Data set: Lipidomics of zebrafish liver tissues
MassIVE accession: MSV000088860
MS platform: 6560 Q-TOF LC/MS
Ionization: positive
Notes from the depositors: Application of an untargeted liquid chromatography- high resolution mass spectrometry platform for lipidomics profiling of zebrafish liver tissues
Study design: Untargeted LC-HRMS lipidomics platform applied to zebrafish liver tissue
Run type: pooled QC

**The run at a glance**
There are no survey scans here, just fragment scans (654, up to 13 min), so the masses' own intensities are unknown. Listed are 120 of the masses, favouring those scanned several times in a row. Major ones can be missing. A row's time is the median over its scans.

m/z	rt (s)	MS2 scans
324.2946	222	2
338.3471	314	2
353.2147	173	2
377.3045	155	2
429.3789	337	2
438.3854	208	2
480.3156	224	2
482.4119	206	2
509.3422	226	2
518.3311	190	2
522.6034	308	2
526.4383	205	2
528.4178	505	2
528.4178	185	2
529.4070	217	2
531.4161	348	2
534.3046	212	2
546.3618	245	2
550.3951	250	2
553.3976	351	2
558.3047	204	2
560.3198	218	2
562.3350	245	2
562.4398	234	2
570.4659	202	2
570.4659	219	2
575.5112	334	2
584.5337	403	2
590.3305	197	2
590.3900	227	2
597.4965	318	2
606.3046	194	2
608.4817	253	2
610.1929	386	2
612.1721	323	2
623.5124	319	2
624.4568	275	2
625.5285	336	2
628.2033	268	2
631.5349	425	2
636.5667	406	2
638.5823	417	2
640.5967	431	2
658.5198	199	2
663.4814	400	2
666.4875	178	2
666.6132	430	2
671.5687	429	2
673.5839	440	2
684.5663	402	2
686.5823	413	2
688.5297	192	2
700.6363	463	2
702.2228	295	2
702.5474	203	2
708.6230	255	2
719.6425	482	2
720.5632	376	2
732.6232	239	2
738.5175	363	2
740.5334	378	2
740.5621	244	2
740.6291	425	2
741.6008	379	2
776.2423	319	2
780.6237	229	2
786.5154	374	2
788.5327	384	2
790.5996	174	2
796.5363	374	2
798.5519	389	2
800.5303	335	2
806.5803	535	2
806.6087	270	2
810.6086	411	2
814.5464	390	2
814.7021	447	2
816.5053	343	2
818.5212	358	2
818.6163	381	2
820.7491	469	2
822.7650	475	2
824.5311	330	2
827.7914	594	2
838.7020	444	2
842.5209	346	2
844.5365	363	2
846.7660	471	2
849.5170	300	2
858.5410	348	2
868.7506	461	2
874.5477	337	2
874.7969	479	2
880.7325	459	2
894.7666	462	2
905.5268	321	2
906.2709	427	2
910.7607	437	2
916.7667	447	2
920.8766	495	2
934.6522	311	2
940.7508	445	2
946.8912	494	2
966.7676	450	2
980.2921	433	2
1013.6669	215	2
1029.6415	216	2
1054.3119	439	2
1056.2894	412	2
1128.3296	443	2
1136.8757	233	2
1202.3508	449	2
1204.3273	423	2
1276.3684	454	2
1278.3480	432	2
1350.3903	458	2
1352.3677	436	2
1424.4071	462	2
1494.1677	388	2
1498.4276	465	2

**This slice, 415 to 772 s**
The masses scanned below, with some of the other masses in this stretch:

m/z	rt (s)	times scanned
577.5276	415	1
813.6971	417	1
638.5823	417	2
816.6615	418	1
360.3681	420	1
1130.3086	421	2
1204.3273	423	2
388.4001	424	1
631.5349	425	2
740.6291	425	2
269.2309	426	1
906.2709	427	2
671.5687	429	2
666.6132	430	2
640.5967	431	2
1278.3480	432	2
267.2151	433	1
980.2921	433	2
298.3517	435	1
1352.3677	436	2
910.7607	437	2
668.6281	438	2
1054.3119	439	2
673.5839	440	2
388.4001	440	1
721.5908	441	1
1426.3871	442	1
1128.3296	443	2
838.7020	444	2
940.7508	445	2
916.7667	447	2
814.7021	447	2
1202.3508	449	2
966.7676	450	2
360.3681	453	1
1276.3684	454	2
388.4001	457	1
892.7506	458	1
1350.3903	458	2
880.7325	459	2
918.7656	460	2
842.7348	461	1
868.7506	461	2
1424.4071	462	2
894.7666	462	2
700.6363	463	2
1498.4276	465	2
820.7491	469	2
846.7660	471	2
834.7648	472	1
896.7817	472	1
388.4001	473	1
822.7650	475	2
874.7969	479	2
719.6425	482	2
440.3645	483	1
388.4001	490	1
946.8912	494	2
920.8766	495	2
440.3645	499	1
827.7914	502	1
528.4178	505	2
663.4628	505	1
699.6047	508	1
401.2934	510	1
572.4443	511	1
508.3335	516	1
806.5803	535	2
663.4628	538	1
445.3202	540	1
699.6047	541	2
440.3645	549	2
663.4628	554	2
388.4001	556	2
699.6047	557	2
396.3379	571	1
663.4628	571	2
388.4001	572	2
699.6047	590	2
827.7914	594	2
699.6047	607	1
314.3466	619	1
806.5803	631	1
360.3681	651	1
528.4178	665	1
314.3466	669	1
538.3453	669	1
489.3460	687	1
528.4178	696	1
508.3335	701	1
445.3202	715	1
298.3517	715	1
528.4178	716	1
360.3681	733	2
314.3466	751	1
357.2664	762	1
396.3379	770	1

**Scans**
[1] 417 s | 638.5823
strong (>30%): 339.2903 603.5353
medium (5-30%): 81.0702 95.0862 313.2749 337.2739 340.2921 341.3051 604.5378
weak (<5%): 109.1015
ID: Best ion formula, uncertain: C39H76NO5+.
Peaks: 81.0702 C6H9+ | 95.0862 C7H11+ | 109.1015 C8H13+ | 313.2749 C19H37O3+ | 337.2739 C21H37O3+ | 339.2903 C21H39O3+ | 341.3051 C21H41O3+ | 603.5353 C39H71O4+

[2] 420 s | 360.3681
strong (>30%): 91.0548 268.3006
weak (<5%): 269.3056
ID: Cetalkonium, CCCCCCCCCCCCCCCC[N+](C)(C)Cc1ccccc1 or a close isomer (C25H46N, [M]+). Confidence 0.96.
Candidates for C25H46N [M]+, with the chance of each: 48% Cetalkonium, CCCCCCCCCCCCCCCC[N+](C)(C)Cc1ccccc1 | 52% none of these
Peaks: 91.0548 C7H7+ | 268.3006 C18H38N+

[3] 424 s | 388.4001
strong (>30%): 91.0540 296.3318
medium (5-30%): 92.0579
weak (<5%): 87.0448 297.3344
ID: N-Benzyldimethylstearyl ammonium, CCCCCCCCCCCCCCCCCC[N+](C)(C)Cc1ccccc1 or a close isomer (C27H50N, [M]+). Confidence 0.96.
Peaks: 91.0540 C7H7+ | 296.3318 C20H42N+

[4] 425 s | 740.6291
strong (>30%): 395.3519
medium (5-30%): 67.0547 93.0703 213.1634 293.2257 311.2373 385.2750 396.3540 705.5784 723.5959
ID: Ion C47H82NO5+, likely [M+NH4]+ of C47H78O5; structure open. Confidence 0.97. Likely class: Glycerolipids.
Peaks: 67.0547 C5H7+ | 93.0703 C7H9+ | 213.1634 C16H21+ | 293.2257 C22H29+ | 311.2373 C22H31O+ | 385.2750 C25H37O3+ | 395.3519 C25H47O3+ | 705.5784 C47H77O4+ | 723.5959 C47H79O5+

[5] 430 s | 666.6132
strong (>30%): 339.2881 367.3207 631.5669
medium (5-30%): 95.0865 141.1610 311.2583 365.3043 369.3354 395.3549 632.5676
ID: Ion C41H80NO5+, likely [M+NH4]+ of C41H76O5; structure open. Confidence 0.95. Likely class: Glycerolipids.
Peaks: 95.0865 C7H11+ | 311.2583 C19H35O3+ | 339.2881 C21H39O3+ | 365.3043 C23H41O3+ | 367.3207 C23H43O3+ | 369.3354 C23H45O3+ | 631.5669 C41H75O4+

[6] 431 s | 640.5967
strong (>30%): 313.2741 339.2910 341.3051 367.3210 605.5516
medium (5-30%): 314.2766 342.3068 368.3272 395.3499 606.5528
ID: Composition C39H78NO5+; not identified further. Confidence 1.00. Likely class: Glycerolipids.
Peaks: 313.2741 C19H37O3+ | 341.3051 C21H41O3+ | 367.3210 C23H43O3+ | 395.3499 C25H47O3+ | 605.5516 C39H73O4+

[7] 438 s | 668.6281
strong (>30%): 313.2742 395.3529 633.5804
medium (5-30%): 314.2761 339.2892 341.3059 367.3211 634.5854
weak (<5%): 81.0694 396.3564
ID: Best ion formula, uncertain: C41H82NO5+.
Peaks: 313.2742 C19H37O3+ | 339.2892 C21H39O3+ | 341.3059 C21H41O3+ | 367.3211 C23H43O3+ | 395.3529 C25H47O3+ | 633.5804 C41H77O4+

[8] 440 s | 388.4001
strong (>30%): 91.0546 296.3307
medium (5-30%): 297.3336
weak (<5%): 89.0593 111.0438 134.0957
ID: N-Benzyldimethylstearyl ammonium, CCCCCCCCCCCCCCCCCC[N+](C)(C)Cc1ccccc1 or a close isomer (C27H50N, [M]+). Confidence 0.96. Likely class: Benzene and substituted derivatives.
Peaks: 91.0546 C7H7+ | 296.3307 C20H42N+

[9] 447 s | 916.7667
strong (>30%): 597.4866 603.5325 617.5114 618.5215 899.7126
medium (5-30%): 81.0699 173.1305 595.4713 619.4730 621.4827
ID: By mass alone: 81.0699 C6H9+.

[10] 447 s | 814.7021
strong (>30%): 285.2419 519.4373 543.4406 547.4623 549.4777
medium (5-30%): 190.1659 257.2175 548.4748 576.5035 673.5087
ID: Best ion formula, uncertain: C51H92NO6+. Confidence 0.76. Likely class: Glycerolipids.
Peaks: 285.2419 C17H33O3+ | 519.4373 C33H59O4+ | 543.4406 C35H59O4+ | 547.4623 C34H61NO4+• | 549.4777 C34H63NO4+•

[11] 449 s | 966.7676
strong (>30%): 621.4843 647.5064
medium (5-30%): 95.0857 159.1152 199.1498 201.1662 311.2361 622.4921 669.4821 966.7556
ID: Best ion formula, uncertain: C63H100NO6+. Confidence 0.76. Likely class: Glycerolipids.
Peaks: 95.0857 C7H11+ | 311.2361 C22H31O+ | 621.4843 C41H65O4+ | 622.4921 C41H66O4+• | 966.7556 precursor

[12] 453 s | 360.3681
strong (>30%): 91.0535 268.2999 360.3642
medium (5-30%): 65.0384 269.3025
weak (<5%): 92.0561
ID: Cetalkonium, CCCCCCCCCCCCCCCC[N+](C)(C)Cc1ccccc1 or a close isomer (C25H46N, [M]+). Confidence 0.95. Likely class: Benzene and substituted derivatives.
Candidates for C25H46N [M]+, with the chance of each: 48% Cetalkonium, CCCCCCCCCCCCCCCC[N+](C)(C)Cc1ccccc1 | 52% none of these
Peaks: 65.0384 C5H5+ | 91.0535 C7H7+ | 268.2999 C18H38N+ | 360.3642 precursor

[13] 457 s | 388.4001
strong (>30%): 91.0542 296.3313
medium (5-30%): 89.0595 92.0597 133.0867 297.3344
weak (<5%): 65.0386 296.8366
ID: N-Benzyldimethylstearyl ammonium, CCCCCCCCCCCCCCCCCC[N+](C)(C)Cc1ccccc1 or a close isomer (C27H50N, [M]+). Confidence 0.96. Likely class: Benzene and substituted derivatives.
Peaks: 65.0386 C5H5+ | 91.0542 C7H7+ | 296.3313 C20H42N+

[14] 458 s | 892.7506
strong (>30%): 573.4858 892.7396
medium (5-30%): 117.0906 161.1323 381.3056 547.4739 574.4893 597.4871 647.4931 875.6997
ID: Best ion formula, uncertain: C57H98NO6+. A better scan would help confirm this. Confidence 0.77.
Peaks: 117.0906 C6H13O2+ | 161.1323 C12H17+ | 573.4858 C37H65O4+ | 597.4871 C39H65O4+ | 647.4931 C42H65NO4+• | 892.7396 precursor

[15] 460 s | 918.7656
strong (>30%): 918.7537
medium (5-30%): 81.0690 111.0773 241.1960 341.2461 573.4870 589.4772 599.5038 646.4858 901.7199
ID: Composition C59H100NO6+; not identified further. Confidence 0.99. Likely class: Glycerolipids.
Peaks: 81.0690 C6H9+ | 241.1960 C18H25+ | 341.2461 C23H33O2+ | 573.4870 C37H65O4+ | 599.5038 C39H67O4+ | 646.4858 C42H64NO4+ | 918.7537 precursor

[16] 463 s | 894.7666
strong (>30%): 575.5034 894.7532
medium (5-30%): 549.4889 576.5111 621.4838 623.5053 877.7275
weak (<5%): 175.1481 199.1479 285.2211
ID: triacylglycerol; TG 54:7; C57H96O6; [M+NH4]+.
Peaks: 175.1481 C13H19+ | 199.1479 C15H19+ | 285.2211 C20H29O+ | 549.4889 C35H65O4+ | 575.5034 C37H67O4+ | 576.5111 C40H66NO+ | 621.4838 C41H65O4+ | 623.5053 C41H67O4+ | 877.7275 C57H97O6+ | 894.7532 precursor

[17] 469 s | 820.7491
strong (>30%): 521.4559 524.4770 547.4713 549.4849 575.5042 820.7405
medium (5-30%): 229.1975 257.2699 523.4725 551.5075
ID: [M+NH4]+ of TG 48:2, C51H94O6 (rule-based lipid annotation).
Peaks: 521.4559 C33H61O4+ | 523.4725 C33H63O4+ | 547.4713 C35H63O4+ | 549.4849 C35H65O4+ | 575.5042 C37H67O4+ | 820.7405 precursor

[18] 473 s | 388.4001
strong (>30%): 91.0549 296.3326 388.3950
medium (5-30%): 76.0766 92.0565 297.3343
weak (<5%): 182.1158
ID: N-Benzyldimethylstearyl ammonium, CCCCCCCCCCCCCCCCCC[N+](C)(C)Cc1ccccc1 or a close isomer (C27H50N, [M]+). Confidence 0.95. Likely class: Benzene and substituted derivatives.
Peaks: 91.0549 C7H7+ | 296.3326 C20H42N+ | 388.3950 precursor

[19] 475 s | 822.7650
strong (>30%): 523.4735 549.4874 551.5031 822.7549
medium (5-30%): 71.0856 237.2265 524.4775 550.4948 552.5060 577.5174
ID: Lipid: TG 48:1 (C51H96O6, [M+NH4]+).
Peaks: 71.0856 C5H11+ | 523.4735 C33H63O4+ | 549.4874 C35H65O4+ | 551.5031 C35H67O4+ | 577.5174 C37H69O4+ | 822.7549 precursor

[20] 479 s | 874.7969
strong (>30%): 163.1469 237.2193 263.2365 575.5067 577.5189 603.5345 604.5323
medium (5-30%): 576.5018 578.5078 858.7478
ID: Composition C55H104NO6+; not identified further. Confidence 0.98. Likely class: Glycerolipids.
Peaks: 163.1469 C12H19+ | 263.2365 C18H31O+ | 575.5067 C37H67O4+ | 576.5018 C36H66NO4+ | 577.5189 C37H69O4+ | 603.5345 C39H71O4+ | 604.5323 C38H70NO4+ | 858.7478 C54H100NO6+

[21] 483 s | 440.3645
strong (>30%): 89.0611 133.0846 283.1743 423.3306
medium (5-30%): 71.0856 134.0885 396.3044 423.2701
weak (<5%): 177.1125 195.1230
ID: Tentatively CCCCCCCCCCOCCOCCOCCOCCOCCOCCO or a related isomer (C22H46O7, [M+NH4]+). Confidence 0.50. Likely class: Organooxygen compounds.
Candidates for C22H46O7 [M+NH4]+, with the chance of each: 24% CCCCCCCCCCOCCOCCOCCOCCOCCOCCO | 5% CCCCCCCCC(C)OCCOCCOCCOCCOCCOCCO (in silico) | 5% CCCCCC(CCC)COCCOCCOCCOCCOCCOCCO | 66% none of these
Peaks: 71.0856 C5H11+ | 177.1125 C8H17O4+ | 195.1230 C8H19O5+ | 283.1743 C12H27O7+ | 423.3306 C22H47O7+

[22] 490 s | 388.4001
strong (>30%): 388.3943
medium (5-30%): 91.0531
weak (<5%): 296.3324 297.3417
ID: Best ion formula, uncertain: C27H50N+. Confidence 0.79.
Candidates for C27H50N [M]+, with the chance of each: 13% N-Benzyldimethylstearyl ammonium, CCCCCCCCCCCCCCCCCC[N+](C)(C)Cc1ccccc1 | 87% none of these
Peaks: 91.0531 C7H7+ | 296.3324 C20H42N+ | 388.3943 precursor

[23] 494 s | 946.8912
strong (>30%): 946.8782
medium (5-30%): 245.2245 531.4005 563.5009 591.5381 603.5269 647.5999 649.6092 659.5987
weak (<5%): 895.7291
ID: triacylglycerol; TG 57:2; C60H112O6; [M+NH4]+.
Peaks: 245.2245 C18H29+ | 563.5009 C36H67O4+ | 647.5999 C42H79O4+ | 649.6092 C42H81O4+ | 659.5987 C43H79O4+ | 946.8782 precursor

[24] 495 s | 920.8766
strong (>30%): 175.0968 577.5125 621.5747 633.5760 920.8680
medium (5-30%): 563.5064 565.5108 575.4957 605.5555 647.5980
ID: Best ion formula, uncertain: C58H114NO6+. A better scan would help confirm this.

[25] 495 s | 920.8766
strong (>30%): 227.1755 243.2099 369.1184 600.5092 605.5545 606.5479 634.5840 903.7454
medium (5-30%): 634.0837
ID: Best ion formula, uncertain: C58H114NO6+. A better scan would help confirm this.

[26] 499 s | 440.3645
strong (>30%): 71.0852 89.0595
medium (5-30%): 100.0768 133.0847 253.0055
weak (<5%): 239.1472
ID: Tentatively CCCCCCCCCCOCCOCCOCCOCCOCCOCCO or a related isomer (C22H46O7, [M+NH4]+). Confidence 0.52. Likely class: Organooxygen compounds.
Candidates for C22H46O7 [M+NH4]+, with the chance of each: 34% CCCCCCCCCCOCCOCCOCCOCCOCCOCCO | 6% CC(C)CCCCCCCOCCOCCOCCOCCOCCOCCO | 60% none of these
Peaks: 71.0852 C5H11+ | 89.0595 C4H9O2+ | 133.0847 C6H13O3+

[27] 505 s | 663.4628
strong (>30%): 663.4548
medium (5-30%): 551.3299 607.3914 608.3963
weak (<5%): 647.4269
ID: [M+H]+ of C42H63O4P; best candidate, uncertain: Tris(2,4-di-tert-butylphenyl)phosphate, CC(C)(C)c1ccc(OP(=O)(Oc2ccc(C(C)(C)C)cc2C(C)(C)C)Oc2ccc(C(C)(C)C)cc2C(C)(C)C)c(C(C)(C)C)c1. A better scan would help confirm this. Confidence 0.67.
Candidates for C42H63O4P [M+H]+, with the chance of each: 67% Tris(2,4-di-tert-butylphenyl)phosphate, CC(C)(C)c1ccc(OP(=O)(Oc2ccc(C(C)(C)C)cc2C(C)(C)C)Oc2ccc(C(C)(C)C)cc2C(C)(C)C)c(C(C)(C)C)c1 | 4% tris(3,5-ditert-butylphenyl) phosphate, CC(C)(C)c1cc(OP(=O)(Oc2cc(C(C)(C)C)cc(C(C)(C)C)c2)Oc2cc(C(C)(C)C)cc(C(C)(C)C)c2)cc(C(C)(C)C)c1 | 29% none of these
Peaks: 551.3299 C34H48O4P+ | 607.3914 C38H56O4P+ | 663.4548 precursor

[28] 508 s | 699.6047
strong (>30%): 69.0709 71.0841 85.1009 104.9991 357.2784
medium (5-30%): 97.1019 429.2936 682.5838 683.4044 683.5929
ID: By mass alone: 97.1019 C7H13+, 85.1009 C6H13+.

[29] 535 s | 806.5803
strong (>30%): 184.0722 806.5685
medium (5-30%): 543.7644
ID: Best ion formula, uncertain: C46H81NO8P+. A better scan would help confirm this. Confidence 0.85.
Peaks: 184.0722 C5H15NO4P+ | 806.5685 precursor

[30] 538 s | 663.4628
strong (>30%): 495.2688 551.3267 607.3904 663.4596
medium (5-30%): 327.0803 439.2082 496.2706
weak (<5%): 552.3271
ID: [M+H]+ of C42H63O4P; best candidate, uncertain: Tris(2,4-di-tert-butylphenyl)phosphate, CC(C)(C)c1ccc(OP(=O)(Oc2ccc(C(C)(C)C)cc2C(C)(C)C)Oc2ccc(C(C)(C)C)cc2C(C)(C)C)c(C(C)(C)C)c1. Confidence 0.51. Likely class: Organic phosphoric acids and derivatives.
Candidates for C42H63O4P [M+H]+, with the chance of each: 51% Tris(2,4-di-tert-butylphenyl)phosphate, CC(C)(C)c1ccc(OP(=O)(Oc2ccc(C(C)(C)C)cc2C(C)(C)C)Oc2ccc(C(C)(C)C)cc2C(C)(C)C)c(C(C)(C)C)c1 | 49% none of these
Peaks: 551.3267 C34H48O4P+ | 607.3904 C38H56O4P+ | 663.4596 precursor

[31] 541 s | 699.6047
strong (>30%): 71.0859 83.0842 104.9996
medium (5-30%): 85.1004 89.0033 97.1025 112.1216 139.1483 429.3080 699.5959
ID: By mass alone: 139.1483 C10H19+, 85.1004 C6H13+, 71.0859 C5H11+.

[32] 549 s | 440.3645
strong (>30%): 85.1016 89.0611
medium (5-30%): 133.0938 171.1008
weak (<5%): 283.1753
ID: Best ion formula, uncertain: C22H50NO7+. A better scan would help confirm this.

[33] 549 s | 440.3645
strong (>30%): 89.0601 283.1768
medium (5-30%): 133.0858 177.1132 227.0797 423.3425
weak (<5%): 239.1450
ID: Best ion formula, uncertain: C22H50NO7+. A better scan would help confirm this.

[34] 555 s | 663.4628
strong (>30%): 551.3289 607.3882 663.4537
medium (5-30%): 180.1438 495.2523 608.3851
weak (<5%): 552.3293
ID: Likely Tris(2,4-di-tert-butylphenyl)phosphate, CC(C)(C)c1ccc(OP(=O)(Oc2ccc(C(C)(C)C)cc2C(C)(C)C)Oc2ccc(C(C)(C)C)cc2C(C)(C)C)c(C(C)(C)C)c1 or a close isomer (C42H63O4P, [M+H]+). Confidence 0.80. Likely class: Organic phosphoric acids and derivatives.
Candidates for C42H63O4P [M+H]+, with the chance of each: 43% Tris(2,4-di-tert-butylphenyl)phosphate, CC(C)(C)c1ccc(OP(=O)(Oc2ccc(C(C)(C)C)cc2C(C)(C)C)Oc2ccc(C(C)(C)C)cc2C(C)(C)C)c(C(C)(C)C)c1 | 57% none of these
Peaks: 551.3289 C34H48O4P+ | 607.3882 C38H56O4P+ | 663.4537 precursor

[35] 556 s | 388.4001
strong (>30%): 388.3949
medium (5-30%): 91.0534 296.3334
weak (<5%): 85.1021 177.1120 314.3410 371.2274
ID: By mass alone: 91.0534 C7H7+, 85.1021 C6H13+. Possible markers: 91.0534 (benzyl or tropylium).

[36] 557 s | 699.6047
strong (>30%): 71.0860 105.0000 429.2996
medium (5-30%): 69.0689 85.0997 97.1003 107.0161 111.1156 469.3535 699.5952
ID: Best ion formula, uncertain: C42H83O5S+. Confidence 0.59.
Candidates for C42H82O5S [M+H]+, with the chance of each: 9% octadecyl 3-(3-octadecoxy-3-oxopropyl)sulfinylpropanoate, CCCCCCCCCCCCCCCCCCOC(=O)CCS(=O)CCC(=O)OCCCCCCCCCCCCCCCCCC | 4% CCCCCCCCCCCCCCCCCCOC(=O)CCSCCC(=O)OCCCCCCCCCCCCCCCCCCO (in silico) | 4% CC(C)CCCCCCCCCCCCCCCOC(=O)CC[S+]([O-])CCC(=O)OCCCCCCCCCCCCCCCC(C)C (in silico) | 83% none of these
Peaks: 69.0689 C5H9+ | 71.0860 C5H11+ | 97.1003 C7H13+ | 105.0000 C3H5O2S+ | 107.0161 C3H7O2S+ | 111.1156 C8H15+ | 699.5952 precursor

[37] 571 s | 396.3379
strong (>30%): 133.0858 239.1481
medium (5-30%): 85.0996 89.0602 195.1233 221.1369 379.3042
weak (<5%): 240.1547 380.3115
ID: Tentatively 2-[2-[2-[2-(2-decoxyethoxy)ethoxy]ethoxy]ethoxy]ethanol, CCCCCCCCCCOCCOCCOCCOCCOCCO or a related isomer (C20H42O6, [M+NH4]+). Confidence 0.52. Likely class: Organooxygen compounds.
Candidates for C20H42O6 [M+NH4]+, with the chance of each: 34% 2-[2-[2-[2-(2-decoxyethoxy)ethoxy]ethoxy]ethoxy]ethanol, CCCCCCCCCCOCCOCCOCCOCCOCCO | 6% CCCCC(C)CCCCOCCOCCOCCOCCOCCO | 4% CCCCCC(CCC)COCCOCCOCCOCCOCCO | 56% none of these
Peaks: 89.0602 C4H9O2+ | 133.0858 C6H13O3+ | 195.1233 C8H19O5+ | 239.1481 C10H23O6+ | 379.3042 C20H43O6+

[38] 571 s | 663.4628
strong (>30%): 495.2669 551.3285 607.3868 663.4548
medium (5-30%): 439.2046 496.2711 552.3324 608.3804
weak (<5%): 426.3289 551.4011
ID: [M+H]+ of C42H63O4P; best candidate, uncertain: Tris(2,4-di-tert-butylphenyl)phosphate, CC(C)(C)c1ccc(OP(=O)(Oc2ccc(C(C)(C)C)cc2C(C)(C)C)Oc2ccc(C(C)(C)C)cc2C(C)(C)C)c(C(C)(C)C)c1. Confidence 0.50. Likely class: Organic phosphoric acids and derivatives.
Candidates for C42H63O4P [M+H]+, with the chance of each: 50% Tris(2,4-di-tert-butylphenyl)phosphate, CC(C)(C)c1ccc(OP(=O)(Oc2ccc(C(C)(C)C)cc2C(C)(C)C)Oc2ccc(C(C)(C)C)cc2C(C)(C)C)c(C(C)(C)C)c1 | 50% none of these
Peaks: 439.2046 C26H32O4P+ | 495.2669 C30H40O4P+ | 551.3285 C34H48O4P+ | 607.3868 C38H56O4P+ | 663.4548 precursor

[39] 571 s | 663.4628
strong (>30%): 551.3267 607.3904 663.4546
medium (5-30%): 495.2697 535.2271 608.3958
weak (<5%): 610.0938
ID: Likely Tris(2,4-di-tert-butylphenyl)phosphate, CC(C)(C)c1ccc(OP(=O)(Oc2ccc(C(C)(C)C)cc2C(C)(C)C)Oc2ccc(C(C)(C)C)cc2C(C)(C)C)c(C(C)(C)C)c1 or a close isomer (C42H63O4P, [M+H]+). Confidence 0.81. Likely class: Organic phosphoric acids and derivatives.
Candidates for C42H63O4P [M+H]+, with the chance of each: 43% Tris(2,4-di-tert-butylphenyl)phosphate, CC(C)(C)c1ccc(OP(=O)(Oc2ccc(C(C)(C)C)cc2C(C)(C)C)Oc2ccc(C(C)(C)C)cc2C(C)(C)C)c(C(C)(C)C)c1 | 57% none of these
Peaks: 551.3267 C34H48O4P+ | 607.3904 C38H56O4P+ | 663.4546 precursor

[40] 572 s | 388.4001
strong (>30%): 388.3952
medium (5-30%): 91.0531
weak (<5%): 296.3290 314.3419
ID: Best ion formula, uncertain: C27H50N+. Confidence 0.73.
Candidates for C27H50N [M]+, with the chance of each: 18% N-Benzyldimethylstearyl ammonium, CCCCCCCCCCCCCCCCCC[N+](C)(C)Cc1ccccc1 | 82% none of these
Peaks: 91.0531 C7H7+ | 296.3290 C20H42N+ | 388.3952 precursor

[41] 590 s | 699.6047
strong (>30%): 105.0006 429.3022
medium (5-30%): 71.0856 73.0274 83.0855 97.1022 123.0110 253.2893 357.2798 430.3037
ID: By mass alone: 83.0855 C6H11+, 73.0274 C3H5O2+, 71.0856 C5H11+.

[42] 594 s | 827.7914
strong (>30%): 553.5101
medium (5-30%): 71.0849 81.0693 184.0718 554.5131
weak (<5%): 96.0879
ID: By mass alone: 81.0693 C6H9+, 71.0849 C5H11+.

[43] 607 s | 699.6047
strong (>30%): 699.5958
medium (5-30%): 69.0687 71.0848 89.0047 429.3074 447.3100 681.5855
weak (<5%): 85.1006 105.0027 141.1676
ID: Mass differences fit H2O to 681.5855. By mass alone: 85.1006 C6H13+, 71.0848 C5H11+, 69.0687 C5H9+.

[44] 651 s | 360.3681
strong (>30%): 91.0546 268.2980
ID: Cetalkonium, CCCCCCCCCCCCCCCC[N+](C)(C)Cc1ccccc1 or a close isomer (C25H46N, [M]+). Confidence 0.95.
Candidates for C25H46N [M]+, with the chance of each: 47% Cetalkonium, CCCCCCCCCCCCCCCC[N+](C)(C)Cc1ccccc1 | 53% none of these
Peaks: 91.0546 C7H7+ | 268.2980 C18H38N+

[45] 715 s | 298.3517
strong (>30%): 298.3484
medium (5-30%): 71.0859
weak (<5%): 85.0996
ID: Composition C20H44N+; not identified further. Confidence 1.00. Likely class: Organonitrogen compounds.
Peaks: 71.0859 C5H11+ | 298.3484 precursor

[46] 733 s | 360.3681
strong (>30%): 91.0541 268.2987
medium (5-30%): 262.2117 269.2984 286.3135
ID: Likely Cetalkonium, CCCCCCCCCCCCCCCC[N+](C)(C)Cc1ccccc1 or a close isomer (C25H46N, [M]+). Confidence 0.89. Likely class: Benzene and substituted derivatives. A better scan would help confirm this.
Peaks: 91.0541 C7H7+ | 268.2987 C18H38N+

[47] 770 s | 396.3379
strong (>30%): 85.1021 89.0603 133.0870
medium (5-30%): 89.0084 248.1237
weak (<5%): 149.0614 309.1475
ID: By mass alone: 89.0603 C4H9O2+, 85.1021 C6H13+. Possible markers: 89.0603 (polyethylene glycol unit).

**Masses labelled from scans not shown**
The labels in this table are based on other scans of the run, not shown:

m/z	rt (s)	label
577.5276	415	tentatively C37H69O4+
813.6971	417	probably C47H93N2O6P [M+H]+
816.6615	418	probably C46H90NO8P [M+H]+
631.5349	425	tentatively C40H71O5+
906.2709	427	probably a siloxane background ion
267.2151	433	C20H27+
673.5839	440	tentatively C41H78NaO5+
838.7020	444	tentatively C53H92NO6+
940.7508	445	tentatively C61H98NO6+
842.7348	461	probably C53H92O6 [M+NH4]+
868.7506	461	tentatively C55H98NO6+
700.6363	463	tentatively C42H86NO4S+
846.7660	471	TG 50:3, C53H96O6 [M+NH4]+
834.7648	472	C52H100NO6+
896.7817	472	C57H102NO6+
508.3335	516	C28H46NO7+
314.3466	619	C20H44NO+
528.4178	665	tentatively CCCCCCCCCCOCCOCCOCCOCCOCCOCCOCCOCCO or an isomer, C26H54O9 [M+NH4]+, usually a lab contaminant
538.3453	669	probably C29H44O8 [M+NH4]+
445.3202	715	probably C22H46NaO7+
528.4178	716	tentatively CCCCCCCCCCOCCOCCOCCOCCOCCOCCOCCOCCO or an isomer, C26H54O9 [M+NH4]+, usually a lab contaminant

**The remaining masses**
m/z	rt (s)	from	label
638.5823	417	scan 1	tentatively C39H76NO5+
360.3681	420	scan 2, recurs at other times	Cetalkonium or an isomer, C25H46N [M]+, usually a lab contaminant (perhaps background, or a peak's tail)
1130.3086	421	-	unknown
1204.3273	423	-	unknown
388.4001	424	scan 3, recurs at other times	N-Benzyldimethylstearyl ammonium or an isomer, C27H50N [M]+, usually a lab contaminant (perhaps background, or a peak's tail)
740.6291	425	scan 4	probably C47H78O5 [M+NH4]+
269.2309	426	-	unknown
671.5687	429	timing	probably [M+Na]+ of the molecule that gives 666.6132 (C41H76O5)
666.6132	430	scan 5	probably C41H76O5 [M+NH4]+
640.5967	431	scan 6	C39H78NO5+
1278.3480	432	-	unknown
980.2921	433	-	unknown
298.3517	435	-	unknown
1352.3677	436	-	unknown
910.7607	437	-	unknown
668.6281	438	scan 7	tentatively C41H82NO5+
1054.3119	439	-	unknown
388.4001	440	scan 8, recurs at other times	N-Benzyldimethylstearyl ammonium or an isomer, C27H50N [M]+, usually a lab contaminant (perhaps background, or a peak's tail)
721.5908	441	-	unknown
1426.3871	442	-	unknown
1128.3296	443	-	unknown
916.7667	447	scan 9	unknown
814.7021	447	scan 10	tentatively C51H92NO6+
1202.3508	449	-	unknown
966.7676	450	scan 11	tentatively C63H100NO6+
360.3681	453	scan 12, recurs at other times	Cetalkonium or an isomer, C25H46N [M]+, usually a lab contaminant (perhaps background, or a peak's tail)
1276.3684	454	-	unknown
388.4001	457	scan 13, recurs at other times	N-Benzyldimethylstearyl ammonium or an isomer, C27H50N [M]+, usually a lab contaminant (perhaps background, or a peak's tail)
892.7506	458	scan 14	tentatively C57H98NO6+
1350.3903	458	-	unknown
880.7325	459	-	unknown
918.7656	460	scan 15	C59H100NO6+
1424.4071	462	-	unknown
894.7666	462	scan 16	TG 54:7, C57H96O6 [M+NH4]+
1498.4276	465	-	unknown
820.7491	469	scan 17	TG 48:2, C51H94O6 [M+NH4]+
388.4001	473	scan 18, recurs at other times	N-Benzyldimethylstearyl ammonium or an isomer, C27H50N [M]+, usually a lab contaminant (perhaps background, or a peak's tail)
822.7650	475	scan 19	TG 48:1, C51H96O6 [M+NH4]+
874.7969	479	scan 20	C55H104NO6+
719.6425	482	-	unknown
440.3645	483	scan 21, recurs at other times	tentatively CCCCCCCCCCOCCOCCOCCOCCOCCOCCO or an isomer, C22H46O7 [M+NH4]+, usually a lab contaminant (perhaps background, or a peak's tail)
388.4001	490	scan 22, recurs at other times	tentatively C27H50N+ (perhaps background, or a peak's tail)
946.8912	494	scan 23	TG 57:2, C60H112O6 [M+NH4]+
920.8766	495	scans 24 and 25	tentatively C58H114NO6+
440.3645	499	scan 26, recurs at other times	tentatively CCCCCCCCCCOCCOCCOCCOCCOCCOCCO or an isomer, C22H46O7 [M+NH4]+, usually a lab contaminant (perhaps background, or a peak's tail)
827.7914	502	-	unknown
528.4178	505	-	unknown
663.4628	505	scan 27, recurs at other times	tentatively Tris(2,4-di-tert-butylphenyl)phosphate, C42H63O4P [M+H]+, usually a lab contaminant (perhaps background, or a peak's tail)
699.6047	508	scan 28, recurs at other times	unknown (perhaps background, or a peak's tail)
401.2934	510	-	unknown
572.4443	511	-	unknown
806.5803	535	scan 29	tentatively C46H81NO8P+
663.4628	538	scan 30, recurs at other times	tentatively Tris(2,4-di-tert-butylphenyl)phosphate, C42H63O4P [M+H]+, usually a lab contaminant (perhaps background, or a peak's tail)
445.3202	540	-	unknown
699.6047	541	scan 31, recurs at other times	unknown (perhaps background, or a peak's tail)
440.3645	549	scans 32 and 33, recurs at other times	tentatively C22H50NO7+ (perhaps background, or a peak's tail)
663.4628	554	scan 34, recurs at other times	likely Tris(2,4-di-tert-butylphenyl)phosphate or an isomer, C42H63O4P [M+H]+, usually a lab contaminant (perhaps background, or a peak's tail)
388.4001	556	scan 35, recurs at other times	unknown (perhaps background, or a peak's tail)
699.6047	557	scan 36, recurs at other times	tentatively C42H83O5S+ (perhaps background, or a peak's tail)
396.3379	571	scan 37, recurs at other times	tentatively 2-[2-[2-[2-(2-decoxyethoxy)ethoxy]ethoxy]ethoxy]ethanol or an isomer, C20H42O6 [M+NH4]+, usually a lab contaminant (perhaps background, or a peak's tail)
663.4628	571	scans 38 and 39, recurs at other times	likely Tris(2,4-di-tert-butylphenyl)phosphate or an isomer, C42H63O4P [M+H]+, usually a lab contaminant (perhaps background, or a peak's tail)
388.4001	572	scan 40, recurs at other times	tentatively C27H50N+ (perhaps background, or a peak's tail)
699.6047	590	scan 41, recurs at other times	unknown (perhaps background, or a peak's tail)
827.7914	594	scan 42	unknown
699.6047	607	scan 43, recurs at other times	unknown (perhaps background, or a peak's tail)
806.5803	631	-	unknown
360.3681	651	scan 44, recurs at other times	Cetalkonium or an isomer, C25H46N [M]+, usually a lab contaminant (perhaps background, or a peak's tail)
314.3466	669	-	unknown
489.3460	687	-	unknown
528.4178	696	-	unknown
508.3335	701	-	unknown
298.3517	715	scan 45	C20H44N+
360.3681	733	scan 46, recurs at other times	likely Cetalkonium or an isomer, C25H46N [M]+, usually a lab contaminant (perhaps background, or a peak's tail)
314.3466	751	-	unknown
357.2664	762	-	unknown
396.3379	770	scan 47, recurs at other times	unknown (perhaps background, or a peak's tail)

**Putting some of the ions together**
- At 430 s, 2 masses probably come from one molecule, C41H76O5: 666.6132 [M+NH4]+ and 671.5687 [M+Na]+.